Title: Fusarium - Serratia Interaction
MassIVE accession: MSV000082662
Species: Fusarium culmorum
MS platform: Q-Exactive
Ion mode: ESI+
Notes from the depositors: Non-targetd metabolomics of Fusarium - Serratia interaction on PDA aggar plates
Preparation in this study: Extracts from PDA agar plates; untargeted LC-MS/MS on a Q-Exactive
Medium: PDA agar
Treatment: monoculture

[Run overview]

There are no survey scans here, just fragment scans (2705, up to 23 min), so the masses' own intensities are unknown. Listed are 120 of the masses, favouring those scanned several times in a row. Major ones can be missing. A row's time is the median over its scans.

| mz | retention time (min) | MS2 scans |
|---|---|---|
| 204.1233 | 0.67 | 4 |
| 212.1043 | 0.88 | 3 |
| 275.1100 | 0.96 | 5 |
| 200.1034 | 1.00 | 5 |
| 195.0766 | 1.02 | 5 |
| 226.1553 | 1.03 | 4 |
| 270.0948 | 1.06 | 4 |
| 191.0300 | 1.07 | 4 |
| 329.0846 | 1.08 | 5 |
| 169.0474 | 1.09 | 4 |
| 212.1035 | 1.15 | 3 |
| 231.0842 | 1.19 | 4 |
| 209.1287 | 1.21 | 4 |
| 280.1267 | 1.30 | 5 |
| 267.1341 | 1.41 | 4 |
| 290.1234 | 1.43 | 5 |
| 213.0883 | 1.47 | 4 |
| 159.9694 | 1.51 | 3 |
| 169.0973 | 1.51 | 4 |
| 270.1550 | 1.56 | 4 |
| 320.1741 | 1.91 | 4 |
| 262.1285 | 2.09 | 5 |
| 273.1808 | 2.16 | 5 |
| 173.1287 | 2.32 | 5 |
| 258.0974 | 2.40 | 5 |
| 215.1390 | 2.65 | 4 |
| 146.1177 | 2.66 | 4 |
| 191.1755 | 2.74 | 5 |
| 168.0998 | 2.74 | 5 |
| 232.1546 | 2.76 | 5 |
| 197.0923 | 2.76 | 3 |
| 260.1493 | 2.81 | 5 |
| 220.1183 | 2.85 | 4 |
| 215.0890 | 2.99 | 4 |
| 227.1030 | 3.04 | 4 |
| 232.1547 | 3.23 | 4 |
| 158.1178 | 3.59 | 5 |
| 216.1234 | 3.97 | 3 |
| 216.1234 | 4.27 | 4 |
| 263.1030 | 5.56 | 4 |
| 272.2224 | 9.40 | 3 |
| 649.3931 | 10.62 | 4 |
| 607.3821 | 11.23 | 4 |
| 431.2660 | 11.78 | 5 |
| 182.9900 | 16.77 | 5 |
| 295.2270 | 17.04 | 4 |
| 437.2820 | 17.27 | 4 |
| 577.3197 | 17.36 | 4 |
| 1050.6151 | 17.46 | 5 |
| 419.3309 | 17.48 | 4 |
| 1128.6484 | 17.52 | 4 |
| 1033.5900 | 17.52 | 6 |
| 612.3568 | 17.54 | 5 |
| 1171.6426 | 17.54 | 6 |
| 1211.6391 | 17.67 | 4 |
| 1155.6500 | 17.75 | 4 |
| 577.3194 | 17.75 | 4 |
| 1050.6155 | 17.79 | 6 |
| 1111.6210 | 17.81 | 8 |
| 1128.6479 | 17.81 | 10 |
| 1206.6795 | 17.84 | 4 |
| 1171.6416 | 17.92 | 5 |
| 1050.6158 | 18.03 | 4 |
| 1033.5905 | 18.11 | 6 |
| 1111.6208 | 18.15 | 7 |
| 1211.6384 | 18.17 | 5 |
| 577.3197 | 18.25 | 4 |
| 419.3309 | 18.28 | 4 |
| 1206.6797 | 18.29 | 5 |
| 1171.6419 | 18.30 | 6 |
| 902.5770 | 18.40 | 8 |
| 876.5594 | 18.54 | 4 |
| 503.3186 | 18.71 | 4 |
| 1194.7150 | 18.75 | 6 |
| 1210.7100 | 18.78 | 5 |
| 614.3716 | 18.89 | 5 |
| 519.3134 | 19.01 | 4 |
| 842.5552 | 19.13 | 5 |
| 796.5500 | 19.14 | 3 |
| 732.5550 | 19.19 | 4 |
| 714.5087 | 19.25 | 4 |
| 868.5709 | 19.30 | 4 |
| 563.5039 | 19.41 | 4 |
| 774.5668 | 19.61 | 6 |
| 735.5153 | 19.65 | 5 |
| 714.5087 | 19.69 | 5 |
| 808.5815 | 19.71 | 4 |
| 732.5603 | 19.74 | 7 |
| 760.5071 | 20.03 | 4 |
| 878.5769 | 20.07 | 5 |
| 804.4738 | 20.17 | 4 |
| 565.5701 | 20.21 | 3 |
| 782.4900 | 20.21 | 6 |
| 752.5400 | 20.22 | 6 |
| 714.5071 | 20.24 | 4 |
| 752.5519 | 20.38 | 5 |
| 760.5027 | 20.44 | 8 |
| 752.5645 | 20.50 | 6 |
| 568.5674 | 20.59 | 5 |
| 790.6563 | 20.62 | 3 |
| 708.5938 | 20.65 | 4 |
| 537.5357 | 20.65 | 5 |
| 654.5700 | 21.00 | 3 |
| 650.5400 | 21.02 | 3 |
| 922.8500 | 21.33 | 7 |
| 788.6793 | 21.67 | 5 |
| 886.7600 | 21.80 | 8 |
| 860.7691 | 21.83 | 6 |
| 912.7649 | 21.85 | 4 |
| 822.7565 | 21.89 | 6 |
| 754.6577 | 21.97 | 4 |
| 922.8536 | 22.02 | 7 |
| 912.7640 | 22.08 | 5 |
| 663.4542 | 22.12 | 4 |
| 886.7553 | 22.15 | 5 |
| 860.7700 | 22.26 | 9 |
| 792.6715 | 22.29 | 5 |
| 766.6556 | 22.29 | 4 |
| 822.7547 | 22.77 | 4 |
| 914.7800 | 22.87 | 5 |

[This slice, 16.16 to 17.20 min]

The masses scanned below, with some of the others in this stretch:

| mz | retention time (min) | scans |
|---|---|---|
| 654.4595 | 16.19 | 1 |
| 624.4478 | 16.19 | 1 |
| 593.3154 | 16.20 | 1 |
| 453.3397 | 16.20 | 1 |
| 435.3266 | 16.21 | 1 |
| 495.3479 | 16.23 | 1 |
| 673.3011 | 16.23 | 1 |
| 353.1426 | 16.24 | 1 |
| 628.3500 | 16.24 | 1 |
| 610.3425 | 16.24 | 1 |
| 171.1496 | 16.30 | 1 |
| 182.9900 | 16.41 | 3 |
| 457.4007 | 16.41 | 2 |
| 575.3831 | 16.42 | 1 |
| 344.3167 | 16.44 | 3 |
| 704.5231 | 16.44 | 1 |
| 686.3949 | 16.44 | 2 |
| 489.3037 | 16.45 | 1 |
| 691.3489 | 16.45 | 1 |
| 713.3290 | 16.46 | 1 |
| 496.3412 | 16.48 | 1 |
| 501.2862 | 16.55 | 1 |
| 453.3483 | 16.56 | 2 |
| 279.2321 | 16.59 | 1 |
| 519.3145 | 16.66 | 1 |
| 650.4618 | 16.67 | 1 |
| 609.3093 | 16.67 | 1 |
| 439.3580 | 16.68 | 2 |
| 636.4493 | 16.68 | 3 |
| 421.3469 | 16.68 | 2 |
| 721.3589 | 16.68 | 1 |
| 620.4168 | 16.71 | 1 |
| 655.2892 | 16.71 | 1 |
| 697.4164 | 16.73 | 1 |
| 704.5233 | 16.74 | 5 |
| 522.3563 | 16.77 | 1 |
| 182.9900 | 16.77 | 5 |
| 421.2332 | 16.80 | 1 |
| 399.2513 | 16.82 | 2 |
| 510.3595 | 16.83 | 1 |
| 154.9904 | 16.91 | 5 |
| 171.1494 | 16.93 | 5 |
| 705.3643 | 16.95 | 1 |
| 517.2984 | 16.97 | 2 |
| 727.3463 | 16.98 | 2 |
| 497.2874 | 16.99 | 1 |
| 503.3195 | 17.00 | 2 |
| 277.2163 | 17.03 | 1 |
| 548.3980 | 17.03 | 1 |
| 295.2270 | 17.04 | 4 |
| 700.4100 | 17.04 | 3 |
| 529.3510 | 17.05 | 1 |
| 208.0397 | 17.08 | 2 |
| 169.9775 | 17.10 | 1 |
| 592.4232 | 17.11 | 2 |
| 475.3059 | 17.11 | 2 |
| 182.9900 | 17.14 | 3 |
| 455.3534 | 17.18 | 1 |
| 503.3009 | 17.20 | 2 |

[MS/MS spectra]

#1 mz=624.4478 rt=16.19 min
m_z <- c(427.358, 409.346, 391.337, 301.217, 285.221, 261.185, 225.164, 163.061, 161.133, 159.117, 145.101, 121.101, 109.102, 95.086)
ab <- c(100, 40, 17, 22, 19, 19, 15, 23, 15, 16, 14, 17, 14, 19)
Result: Likely formula C35H58O8 ([M+NH4]+, ion C35H62NO8+). Confidence 0.94.
Peaks: 95.086 = C7H11+; 109.102 = C8H13+; 121.101 = C9H13+; 145.101 = C11H13+; 159.117 = C12H15+; 161.133 = C12H17+; 163.061 = C6H11O5+; 225.164 = C17H21+; 261.185 = C17H25O2+; 285.221 = C20H29O+; 301.217 = C20H29O2+; 427.358 = C29H47O2+ (loss of C6H15NO6)

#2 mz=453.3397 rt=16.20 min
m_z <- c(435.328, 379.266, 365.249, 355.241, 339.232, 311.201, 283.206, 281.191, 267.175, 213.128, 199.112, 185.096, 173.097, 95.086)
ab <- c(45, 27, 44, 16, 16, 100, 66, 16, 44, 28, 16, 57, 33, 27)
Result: Precursor loses H2O to 435.328. By mass alone: 95.086 C7H11+.

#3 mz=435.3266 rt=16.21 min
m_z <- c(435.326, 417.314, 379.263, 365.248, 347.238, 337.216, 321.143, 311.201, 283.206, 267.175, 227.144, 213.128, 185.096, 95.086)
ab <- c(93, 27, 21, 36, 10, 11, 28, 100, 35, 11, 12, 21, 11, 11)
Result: Best ion formula, uncertain: C30H43O2+. Confidence 0.76.
Peaks: 95.086 = C7H11+; 185.096 = C13H13O+; 213.128 = C15H17O+; 227.144 = C16H19O+; 267.175 = C19H23O+ (loss of C11H20O); 283.206 = C20H27O+ (loss of C10H16O); 311.201 = C21H27O2+ (loss of C9H16); 337.216 = C23H29O2+ (loss of C7H14); 347.238 = C25H31O+ (loss of C5H12O); 365.248 = C25H33O2+ (loss of C5H10); 379.263 = C26H35O2+ (loss of C4H8); 417.314 = C30H41O+ (loss of H2O); 435.326 = C30H43O2+ (precursor)

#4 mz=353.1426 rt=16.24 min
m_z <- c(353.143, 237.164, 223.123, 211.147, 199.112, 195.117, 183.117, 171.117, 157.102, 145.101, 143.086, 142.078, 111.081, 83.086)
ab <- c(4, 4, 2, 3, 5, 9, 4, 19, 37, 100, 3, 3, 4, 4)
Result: Candidate ion formulas, none certain: C21H22ClN2O+, score 0.42. By mass alone: 171.117 C13H15+, 157.102 C12H13+, 145.101 C11H13+.

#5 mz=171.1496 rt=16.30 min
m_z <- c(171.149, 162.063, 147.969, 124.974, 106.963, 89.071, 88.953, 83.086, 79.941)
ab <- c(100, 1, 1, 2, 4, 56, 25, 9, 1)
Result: Likely formula C9H18N2O ([M+H]+, ion C9H19N2O+). Confidence 0.93.
Structure candidates for C9H18N2O [M+H]+, most likely first: 0.14 2-amino-N-cyclohexylpropanamide, CC(N)C(=O)NC1CCCCC1; 0.06 1-Cyclohexyl-3-ethylurea, CCNC(=O)NC1CCCCC1; 0.80 other
Peaks: 83.086 = C6H11+ (loss of C3H8N2O); 89.071 = C3H9N2O+ (loss of C6H10); 171.149 = C9H19N2O+ (precursor)

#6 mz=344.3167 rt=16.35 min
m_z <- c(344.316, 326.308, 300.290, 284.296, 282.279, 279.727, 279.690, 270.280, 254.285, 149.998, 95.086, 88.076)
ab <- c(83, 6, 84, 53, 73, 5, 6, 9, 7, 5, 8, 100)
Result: Composition C20H42NO3+; not identified further. Confidence 0.97.
Peaks: 88.076 = C4H10NO+; 95.086 = C7H11+; 254.285 = C17H36N+ (loss of C3H6O3); 270.280 = C17H36NO+ (loss of C3H6O2); 282.279 = C18H36NO+ (loss of C2H6O2); 284.296 = C18H38NO+ (loss of C2H4O2); 300.290 = C18H38NO2+ (loss of C2H4O); 344.316 = C20H42NO3+ (precursor)

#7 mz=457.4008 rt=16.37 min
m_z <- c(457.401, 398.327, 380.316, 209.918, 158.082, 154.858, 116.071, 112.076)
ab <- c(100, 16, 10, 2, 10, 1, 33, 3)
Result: Composition C26H53N2O4+; not identified further. Confidence 0.99.
Peaks: 112.076 = C6H10NO+; 116.071 = C5H10NO2+; 158.082 = C7H12NO3+; 380.316 = C23H42NO3+; 398.327 = C23H44NO4+ (loss of C3H9N); 457.401 = C26H53N2O4+ (precursor)

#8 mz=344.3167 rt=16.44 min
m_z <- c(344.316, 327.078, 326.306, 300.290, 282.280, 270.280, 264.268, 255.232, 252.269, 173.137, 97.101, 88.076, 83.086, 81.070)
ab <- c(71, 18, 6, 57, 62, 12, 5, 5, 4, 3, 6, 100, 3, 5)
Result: Composition C20H42NO3+; not identified further. Confidence 0.99.
Peaks: 81.070 = C6H9+; 88.076 = C4H10NO+; 97.101 = C7H13+; 252.269 = C17H34N+ (loss of C3H8O3); 255.232 = C16H31O2+ (loss of C4H11NO); 264.268 = C18H34N+; 270.280 = C17H36NO+ (loss of C3H6O2); 282.280 = C18H36NO+ (loss of C2H6O2); 300.290 = C18H38NO2+ (loss of C2H4O); 326.306 = C20H40NO2+ (loss of H2O); 344.316 = C20H42NO3+ (precursor)

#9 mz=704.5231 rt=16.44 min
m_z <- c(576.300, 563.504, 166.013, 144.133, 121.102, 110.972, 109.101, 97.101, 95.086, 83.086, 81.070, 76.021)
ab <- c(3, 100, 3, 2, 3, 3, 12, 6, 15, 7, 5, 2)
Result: [M+H]+ of PE 33:1, C38H74NO8P (rule-based lipid annotation).
Peaks: 81.070 = C6H9+; 83.086 = C6H11+; 95.086 = C7H11+; 97.101 = C7H13+; 109.101 = C8H13+; 563.504 = C36H67O4+ (loss of C2H8NO4P)

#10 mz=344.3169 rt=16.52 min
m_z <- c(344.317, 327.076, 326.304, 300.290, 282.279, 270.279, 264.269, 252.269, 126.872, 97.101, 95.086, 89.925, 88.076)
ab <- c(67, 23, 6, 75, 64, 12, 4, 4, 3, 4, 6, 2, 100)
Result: Composition C20H42NO3+; not identified further. Confidence 0.99.
Peaks: 88.076 = C4H10NO+; 95.086 = C7H11+; 97.101 = C7H13+; 252.269 = C17H34N+ (loss of C3H8O3); 264.269 = C18H34N+; 270.279 = C17H36NO+ (loss of C3H6O2); 282.279 = C18H36NO+ (loss of C2H6O2); 300.290 = C18H38NO2+ (loss of C2H4O); 344.317 = C20H42NO3+ (precursor)

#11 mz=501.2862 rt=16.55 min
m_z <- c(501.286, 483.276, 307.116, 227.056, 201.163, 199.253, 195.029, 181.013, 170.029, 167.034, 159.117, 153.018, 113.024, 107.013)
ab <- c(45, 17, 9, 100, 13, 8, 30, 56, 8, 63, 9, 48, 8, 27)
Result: Best ion formula, uncertain: C29H41O7+. Confidence 0.65.
Peaks: 113.024 = C5H5O3+; 153.018 = C7H5O4+; 159.117 = C12H15+; 167.034 = C8H7O4+; 181.013 = C8H5O5+; 195.029 = C9H7O5+; 201.163 = C15H21+; 227.056 = C10H11O6+; 483.276 = C29H39O6+ (loss of H2O); 501.286 = C29H41O7+ (precursor)

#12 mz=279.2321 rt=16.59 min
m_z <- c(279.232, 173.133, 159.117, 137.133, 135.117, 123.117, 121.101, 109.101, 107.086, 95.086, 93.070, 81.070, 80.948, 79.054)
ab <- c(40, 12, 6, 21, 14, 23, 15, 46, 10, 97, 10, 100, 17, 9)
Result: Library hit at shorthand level: FA 18:3 | C18H30O2 | [M+H]+. (fatty acid).
Peaks: 79.054 = C6H7+; 81.070 = C6H9+ (loss of C12H22O2); 93.070 = C7H9+ (loss of C11H22O2); 95.086 = C7H11+ (loss of C11H20O2); 107.086 = C8H11+ (loss of C10H20O2); 109.101 = C8H13+ (loss of C10H18O2); 121.101 = C9H13+ (loss of C9H18O2); 123.117 = C9H15+ (loss of C9H16O2); 135.117 = C10H15+ (loss of C8H16O2); 137.133 = C10H17+ (loss of C8H14O2); 279.232 = C18H31O2+ (precursor)

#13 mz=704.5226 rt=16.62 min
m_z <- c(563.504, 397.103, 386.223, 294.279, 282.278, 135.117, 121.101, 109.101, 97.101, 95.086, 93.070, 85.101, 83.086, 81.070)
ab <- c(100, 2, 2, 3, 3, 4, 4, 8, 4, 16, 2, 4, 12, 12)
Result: [M+H]+ of PE 33:1, C38H74NO8P (rule-based lipid annotation).
Peaks: 81.070 = C6H9+; 83.086 = C6H11+; 85.101 = C6H13+; 95.086 = C7H11+; 97.101 = C7H13+; 109.101 = C8H13+; 563.504 = C36H67O4+ (loss of C2H8NO4P)

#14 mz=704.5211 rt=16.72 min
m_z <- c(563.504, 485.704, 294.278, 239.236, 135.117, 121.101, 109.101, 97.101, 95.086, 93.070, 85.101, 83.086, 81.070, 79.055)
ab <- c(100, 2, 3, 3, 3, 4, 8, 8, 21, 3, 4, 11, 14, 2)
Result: Fragments are those of a phosphatidylethanolamine. Mass fits PE 33:1, C38H74NO8P, as [M+H]+.
Peaks: 81.070 = C6H9+; 83.086 = C6H11+; 85.101 = C6H13+; 95.086 = C7H11+; 97.101 = C7H13+; 109.101 = C8H13+; 563.504 = C36H67O4+ (loss of C2H8NO4P)

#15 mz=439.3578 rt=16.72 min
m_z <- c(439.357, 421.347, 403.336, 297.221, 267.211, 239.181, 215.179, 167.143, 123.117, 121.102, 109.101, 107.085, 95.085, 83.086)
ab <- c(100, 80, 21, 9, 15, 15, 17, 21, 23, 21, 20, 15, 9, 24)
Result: Composition C30H47O2+; not identified further. Confidence 0.99.
Peaks: 83.086 = C6H11+; 95.085 = C7H11+; 107.085 = C8H11+; 109.101 = C8H13+; 121.102 = C9H13+; 123.117 = C9H15+; 167.143 = C11H19O+; 215.179 = C16H23+; 267.211 = C20H27+ (loss of C10H20O2); 297.221 = C21H29O+ (loss of C9H18O); 403.336 = C30H43+ (loss of 2 H2O); 421.347 = C30H45O+ (loss of H2O); 439.357 = C30H47O2+ (precursor)

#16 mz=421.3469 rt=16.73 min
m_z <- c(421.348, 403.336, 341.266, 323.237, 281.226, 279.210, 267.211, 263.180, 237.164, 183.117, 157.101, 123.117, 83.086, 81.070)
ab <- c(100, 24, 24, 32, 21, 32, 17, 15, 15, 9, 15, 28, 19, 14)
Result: Composition C30H45O+; not identified further. Confidence 1.00.
Peaks: 81.070 = C6H9+; 83.086 = C6H11+; 123.117 = C9H15+; 157.101 = C12H13+; 183.117 = C14H15+; 237.164 = C18H21+ (loss of C12H24O); 263.180 = C20H23+ (loss of C10H22O); 267.211 = C20H27+ (loss of C10H18O); 279.210 = C21H27+ (loss of C9H18O); 281.226 = C21H29+ (loss of C9H16O); 323.237 = C23H31O+ (loss of C7H14); 403.336 = C30H43+ (loss of H2O); 421.348 = C30H45O+ (precursor)

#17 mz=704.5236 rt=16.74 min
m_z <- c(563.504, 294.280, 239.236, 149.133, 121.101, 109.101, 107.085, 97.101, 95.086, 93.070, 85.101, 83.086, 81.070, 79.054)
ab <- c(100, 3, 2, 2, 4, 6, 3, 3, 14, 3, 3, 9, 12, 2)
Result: Level 3: PE 33:1 | C38H74NO8P | [M+H]+. Only the total of carbons and double bonds is known.
Peaks: 81.070 = C6H9+; 83.086 = C6H11+; 95.086 = C7H11+; 109.101 = C8H13+; 563.504 = C36H67O4+ (loss of C2H8NO4P)

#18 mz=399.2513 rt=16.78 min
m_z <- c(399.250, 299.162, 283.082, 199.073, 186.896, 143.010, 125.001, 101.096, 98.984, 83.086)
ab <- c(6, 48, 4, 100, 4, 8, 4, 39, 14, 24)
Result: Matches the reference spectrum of Tri(butoxyethyl)phosphate. Formula C18H39O7P, ion [M+H]+, structure CCCCOCCOP(=O)(OCCOCCCC)OCCOCCCC. (Organic acids and derivatives / Organic phosphoric acids and derivatives).
Peaks: 83.086 = C6H11+; 98.984 = H4O4P+; 101.096 = C6H13O+ from *CCOCCCC; 125.001 = C2H6O4P+; 143.010 = C2H8O5P+; 199.073 = C6H16O5P+; 299.162 = C12H28O6P+ from *OP(=O)(OCCOCCCC)OCCOCCCC; 399.250 = C18H40O7P+ (precursor)

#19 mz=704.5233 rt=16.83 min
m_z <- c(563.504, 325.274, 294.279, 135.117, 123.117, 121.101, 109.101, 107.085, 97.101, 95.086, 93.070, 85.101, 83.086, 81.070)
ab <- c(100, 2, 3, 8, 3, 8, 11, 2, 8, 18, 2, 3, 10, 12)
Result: PE 33:1, C38H74NO8P, [M+H]+; phosphatidylethanolamine by its class-specific fragments.
Peaks: 81.070 = C6H9+; 83.086 = C6H11+; 95.086 = C7H11+; 97.101 = C7H13+; 109.101 = C8H13+; 121.101 = C9H13+; 135.117 = C10H15+; 563.504 = C36H67O4+ (loss of C2H8NO4P)

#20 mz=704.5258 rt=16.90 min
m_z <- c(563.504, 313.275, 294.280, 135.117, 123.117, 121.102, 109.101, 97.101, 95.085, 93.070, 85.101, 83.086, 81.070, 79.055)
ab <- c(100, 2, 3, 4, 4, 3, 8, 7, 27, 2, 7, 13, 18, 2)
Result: Lipid: PE 33:1 (C38H74NO8P, [M+H]+).
Peaks: 81.070 = C6H9+; 83.086 = C6H11+; 85.101 = C6H13+; 95.085 = C7H11+; 97.101 = C7H13+; 109.101 = C8H13+; 563.504 = C36H67O4+ (loss of C2H8NO4P)

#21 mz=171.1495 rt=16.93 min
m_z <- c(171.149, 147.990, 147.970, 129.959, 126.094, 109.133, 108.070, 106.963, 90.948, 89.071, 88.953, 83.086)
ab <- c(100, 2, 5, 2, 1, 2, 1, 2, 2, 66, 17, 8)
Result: Likely formula C9H18N2O ([M+H]+, ion C9H19N2O+). Confidence 0.80.
Peaks: 83.086 = C6H11+ (loss of C3H8N2O); 89.071 = C3H9N2O+ (loss of C6H10); 171.149 = C9H19N2O+ (precursor)

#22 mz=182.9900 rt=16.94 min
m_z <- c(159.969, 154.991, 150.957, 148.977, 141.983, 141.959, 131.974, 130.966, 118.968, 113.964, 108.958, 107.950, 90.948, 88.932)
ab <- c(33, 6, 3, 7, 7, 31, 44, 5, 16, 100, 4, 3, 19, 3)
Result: Likely inorganic or metal-containing ion. Confidence 0.80.

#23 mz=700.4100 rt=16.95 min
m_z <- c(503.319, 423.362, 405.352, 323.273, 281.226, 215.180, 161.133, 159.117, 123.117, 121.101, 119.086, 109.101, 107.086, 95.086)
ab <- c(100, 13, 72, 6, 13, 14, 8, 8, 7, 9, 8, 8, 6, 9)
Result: By mass alone: 161.133 C12H17+, 159.117 C12H15+, 123.117 C9H15+, 121.101 C9H13+, 119.086 C9H11+, 109.101 C8H13+, 107.086 C8H11+, 95.086 C7H11+.

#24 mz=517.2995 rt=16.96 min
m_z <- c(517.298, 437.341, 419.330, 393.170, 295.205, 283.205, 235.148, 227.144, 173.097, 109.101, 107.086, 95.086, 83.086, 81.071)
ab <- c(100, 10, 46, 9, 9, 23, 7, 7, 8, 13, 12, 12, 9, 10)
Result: Precursor loses SO3 to 437.341. By mass alone: 109.101 C8H13+, 107.086 C8H11+, 95.086 C7H11+, 83.086 C6H11+, 81.071 C6H9+.

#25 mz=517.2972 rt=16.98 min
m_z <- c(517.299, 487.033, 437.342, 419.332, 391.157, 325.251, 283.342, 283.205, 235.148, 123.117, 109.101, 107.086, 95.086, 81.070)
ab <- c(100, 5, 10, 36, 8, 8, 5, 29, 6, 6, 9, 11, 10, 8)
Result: Candidate ion formulas, none certain: C30H45O5S+, score 0.27. Precursor loses SO3 to 437.342. By mass alone: 123.117 C9H15+, 109.101 C8H13+, 107.086 C8H11+, 95.086 C7H11+, 81.070 C6H9+.

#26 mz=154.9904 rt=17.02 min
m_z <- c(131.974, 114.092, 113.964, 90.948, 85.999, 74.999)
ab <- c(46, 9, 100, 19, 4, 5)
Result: Likely inorganic or metal-containing ion. Confidence 0.80.

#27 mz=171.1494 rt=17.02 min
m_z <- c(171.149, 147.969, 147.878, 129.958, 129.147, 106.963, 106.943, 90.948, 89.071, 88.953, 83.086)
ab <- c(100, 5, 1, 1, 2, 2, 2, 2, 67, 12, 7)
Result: Likely formula C9H18N2O ([M+H]+, ion C9H19N2O+). Confidence 0.80.
Peaks: 83.086 = C6H11+ (loss of C3H8N2O); 89.071 = C3H9N2O+ (loss of C6H10); 171.149 = C9H19N2O+ (precursor)

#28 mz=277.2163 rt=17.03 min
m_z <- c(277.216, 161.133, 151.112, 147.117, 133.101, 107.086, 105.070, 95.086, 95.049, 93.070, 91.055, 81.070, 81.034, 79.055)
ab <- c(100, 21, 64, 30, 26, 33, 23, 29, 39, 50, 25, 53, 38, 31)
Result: Composition C18H29O2+; not identified further. Confidence 1.00.
Peaks: 79.055 = C6H7+ (loss of C12H22O2); 81.034 = C5H5O+ (loss of C13H24O); 81.070 = C6H9+ (loss of C12H20O2); 91.055 = C7H7+ (loss of C11H22O2); 93.070 = C7H9+ (loss of C11H20O2); 95.049 = C6H7O+ (loss of C12H22O); 95.086 = C7H11+ (loss of C11H18O2); 105.070 = C8H9+ (loss of C10H20O2); 107.086 = C8H11+ (loss of C10H18O2); 133.101 = C10H13+ (loss of C8H16O2); 147.117 = C11H15+ (loss of C7H14O2); 151.112 = C10H15O+ (loss of C8H14O); 161.133 = C12H17+ (loss of C6H12O2); 277.216 = C18H29O2+ (precursor)

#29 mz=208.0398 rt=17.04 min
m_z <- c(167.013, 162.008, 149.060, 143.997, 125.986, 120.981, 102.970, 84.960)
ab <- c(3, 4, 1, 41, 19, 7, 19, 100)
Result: Probably not a sample metabolite as such: calcium adduct ion, CaC7H10N3O2+. Confidence 0.80.

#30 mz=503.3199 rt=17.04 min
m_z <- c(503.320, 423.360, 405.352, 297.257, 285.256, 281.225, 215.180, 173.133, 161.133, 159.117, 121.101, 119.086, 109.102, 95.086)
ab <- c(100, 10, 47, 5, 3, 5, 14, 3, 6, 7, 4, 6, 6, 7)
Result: Candidate ion formulas, none certain: C30H47O4S+, score 0.56. If C30H47O4S+: fragments: 405.352 C30H45+, 297.257 C22H33+, 281.225 C21H29+, 215.180 C16H23+, 173.133 C13H17+, 161.133 C12H17+, 159.117 C12H15+, 121.101 C9H13+, 119.086 C9H11+, 109.102 C8H13+, 95.086 C7H11+.

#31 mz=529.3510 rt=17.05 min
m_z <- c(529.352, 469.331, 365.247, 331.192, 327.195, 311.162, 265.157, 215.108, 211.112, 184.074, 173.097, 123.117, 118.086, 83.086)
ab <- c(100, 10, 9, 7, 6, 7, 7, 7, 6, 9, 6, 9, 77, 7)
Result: Precursor loses C2H4O2 to 469.331. By mass alone: 123.117 C9H15+, 118.086 C5H12NO2+, 83.086 C6H11+.

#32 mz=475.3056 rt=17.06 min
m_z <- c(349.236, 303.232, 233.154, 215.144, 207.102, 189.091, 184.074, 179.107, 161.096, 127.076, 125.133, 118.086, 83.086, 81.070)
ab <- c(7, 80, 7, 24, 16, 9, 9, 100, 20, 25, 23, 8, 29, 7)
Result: Composition C28H43O6+; not identified further. Confidence 0.94. Likely class: Prenol lipids.
Peaks: 81.070 = C6H9+; 83.086 = C6H11+; 125.133 = C9H17+; 127.076 = C7H11O2+; 161.096 = C11H13O+; 179.107 = C11H15O2+; 189.091 = C12H13O2+; 207.102 = C12H15O3+; 215.144 = C15H19O+; 233.154 = C15H21O2+; 303.232 = C20H31O2+ (loss of C8H12O4); 349.236 = C21H33O4+ (loss of C7H10O2)

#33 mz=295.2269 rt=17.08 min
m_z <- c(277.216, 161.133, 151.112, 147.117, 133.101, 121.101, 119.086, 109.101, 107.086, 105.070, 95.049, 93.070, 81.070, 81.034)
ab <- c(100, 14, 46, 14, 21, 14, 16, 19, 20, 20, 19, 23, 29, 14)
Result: Likely formula C18H30O3 ([M+H]+, ion C18H31O3+). Confidence 0.96. Likely class: Fatty Acyls.
Peaks: 81.034 = C5H5O+; 81.070 = C6H9+; 93.070 = C7H9+; 95.049 = C6H7O+; 105.070 = C8H9+ (loss of C10H22O3); 107.086 = C8H11+ (loss of C10H20O3); 109.101 = C8H13+ (loss of C10H18O3); 119.086 = C9H11+ (loss of C9H20O3); 121.101 = C9H13+ (loss of C9H18O3); 133.101 = C10H13+ (loss of C8H18O3); 147.117 = C11H15+ (loss of C7H16O3); 151.112 = C10H15O+ (loss of C8H16O2); 161.133 = C12H17+ (loss of C6H14O3); 277.216 = C18H29O2+ (loss of H2O)

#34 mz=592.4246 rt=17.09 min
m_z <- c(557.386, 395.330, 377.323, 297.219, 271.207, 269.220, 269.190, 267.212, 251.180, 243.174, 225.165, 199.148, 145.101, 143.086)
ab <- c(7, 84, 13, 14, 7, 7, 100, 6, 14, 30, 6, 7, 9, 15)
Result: By mass alone: 145.101 C11H13+, 143.086 C11H11+.

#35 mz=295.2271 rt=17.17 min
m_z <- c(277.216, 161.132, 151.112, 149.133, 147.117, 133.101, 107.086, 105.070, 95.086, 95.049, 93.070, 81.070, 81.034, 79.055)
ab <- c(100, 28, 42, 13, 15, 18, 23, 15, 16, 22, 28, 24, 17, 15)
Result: Likely formula C18H30O3 ([M+H]+, ion C18H31O3+). Confidence 0.97. Likely class: Fatty Acyls.
Peaks: 79.055 = C6H7+; 81.034 = C5H5O+; 81.070 = C6H9+; 93.070 = C7H9+; 95.049 = C6H7O+; 95.086 = C7H11+; 105.070 = C8H9+ (loss of C10H22O3); 107.086 = C8H11+ (loss of C10H20O3); 133.101 = C10H13+ (loss of C8H18O3); 147.117 = C11H15+ (loss of C7H16O3); 149.133 = C11H17+ (loss of C7H14O3); 151.112 = C10H15O+ (loss of C8H16O2); 161.132 = C12H17+ (loss of C6H14O3); 277.216 = C18H29O2+ (loss of H2O)

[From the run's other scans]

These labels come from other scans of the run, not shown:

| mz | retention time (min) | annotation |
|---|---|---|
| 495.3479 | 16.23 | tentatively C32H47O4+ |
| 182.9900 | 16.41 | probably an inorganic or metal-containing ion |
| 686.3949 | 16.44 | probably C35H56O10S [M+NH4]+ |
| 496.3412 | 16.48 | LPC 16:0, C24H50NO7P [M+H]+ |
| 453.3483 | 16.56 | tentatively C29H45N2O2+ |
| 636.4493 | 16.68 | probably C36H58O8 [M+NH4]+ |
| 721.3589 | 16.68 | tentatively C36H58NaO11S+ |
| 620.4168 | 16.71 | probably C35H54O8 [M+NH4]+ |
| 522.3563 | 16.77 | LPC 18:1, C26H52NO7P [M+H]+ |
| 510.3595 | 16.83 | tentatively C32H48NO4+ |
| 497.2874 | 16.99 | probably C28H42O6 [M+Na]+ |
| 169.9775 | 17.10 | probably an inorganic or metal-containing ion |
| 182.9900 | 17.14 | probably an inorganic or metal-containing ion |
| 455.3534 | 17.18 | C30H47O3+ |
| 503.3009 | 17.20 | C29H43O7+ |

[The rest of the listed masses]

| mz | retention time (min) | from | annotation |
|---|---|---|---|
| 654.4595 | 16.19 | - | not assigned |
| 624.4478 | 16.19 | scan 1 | probably C35H58O8 [M+NH4]+ |
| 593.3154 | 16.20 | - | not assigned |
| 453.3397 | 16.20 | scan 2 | not assigned |
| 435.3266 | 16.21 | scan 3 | tentatively C30H43O2+ |
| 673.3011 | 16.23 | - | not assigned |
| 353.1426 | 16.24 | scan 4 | not assigned |
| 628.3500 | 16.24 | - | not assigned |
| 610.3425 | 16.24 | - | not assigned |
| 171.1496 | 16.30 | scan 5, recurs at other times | probably C9H18N2O [M+H]+ (perhaps background, or a peak's tail) |
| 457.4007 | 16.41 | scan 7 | C26H53N2O4+ |
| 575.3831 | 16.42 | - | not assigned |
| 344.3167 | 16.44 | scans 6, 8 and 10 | C20H42NO3+ |
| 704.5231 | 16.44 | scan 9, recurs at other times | PE 33:1, C38H74NO8P [M+H]+ (perhaps background, or a peak's tail) |
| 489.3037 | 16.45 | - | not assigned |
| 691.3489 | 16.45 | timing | probably [M+Na]+ of the molecule that gives 686.3949 (C35H56O10S) |
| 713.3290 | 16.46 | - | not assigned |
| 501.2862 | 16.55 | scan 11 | tentatively C29H41O7+ |
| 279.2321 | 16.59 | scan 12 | putatively FA 18:3, C18H30O2 [M+H]+ |
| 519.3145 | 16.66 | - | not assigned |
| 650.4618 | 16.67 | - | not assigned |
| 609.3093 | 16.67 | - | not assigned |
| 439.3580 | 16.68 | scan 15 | C30H47O2+ |
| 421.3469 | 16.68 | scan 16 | C30H45O+ |
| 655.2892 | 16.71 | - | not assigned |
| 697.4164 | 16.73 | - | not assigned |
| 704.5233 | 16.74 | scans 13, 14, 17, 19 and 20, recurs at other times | PE 33:1, C38H74NO8P [M+H]+ (perhaps background, or a peak's tail) |
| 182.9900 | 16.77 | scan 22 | probably an inorganic or metal-containing ion |
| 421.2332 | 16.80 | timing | probably [M+Na]+ of the molecule that gives 399.2513 (putatively Tri(butoxyethyl)phosphate), usually a lab contaminant |
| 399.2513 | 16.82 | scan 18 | putatively Tri(butoxyethyl)phosphate, C18H39O7P [M+H]+, usually a lab contaminant |
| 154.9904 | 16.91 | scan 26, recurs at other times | probably an inorganic or metal-containing ion (perhaps background, or a peak's tail) |
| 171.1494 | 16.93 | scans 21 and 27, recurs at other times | probably C9H18N2O [M+H]+ (perhaps background, or a peak's tail) |
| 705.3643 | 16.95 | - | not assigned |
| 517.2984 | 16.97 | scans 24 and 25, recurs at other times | not assigned (perhaps background, or a peak's tail) |
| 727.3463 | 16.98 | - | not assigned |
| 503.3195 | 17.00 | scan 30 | not assigned |
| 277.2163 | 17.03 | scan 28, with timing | probably [M+H-H2O]+ of the molecule that gives 295.2270 (C18H30O3) |
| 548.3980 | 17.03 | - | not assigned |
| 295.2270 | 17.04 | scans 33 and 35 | probably C18H30O3 [M+H]+ |
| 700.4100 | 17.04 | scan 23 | not assigned |
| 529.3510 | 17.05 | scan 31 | not assigned |
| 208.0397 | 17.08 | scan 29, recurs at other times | probably a calcium adduct ion (perhaps background, or a peak's tail) |
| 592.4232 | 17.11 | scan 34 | not assigned |
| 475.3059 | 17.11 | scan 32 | C28H43O6+ |

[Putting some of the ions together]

- At 16.44 min, 2 masses probably come from one molecule, C35H56O10S: 686.3949 [M+NH4]+ and 691.3489 [M+Na]+.
- At 16.82 min, 2 masses probably come from one molecule, putatively Tri(butoxyethyl)phosphate (C18H39O7P), usually a lab contaminant: 399.2513 [M+H]+ and 421.2332 [M+Na]+.
- At 17.04 min, 2 masses probably come from one molecule, C18H30O3: 295.2270 [M+H]+ and 277.2163 [M+H-H2O]+.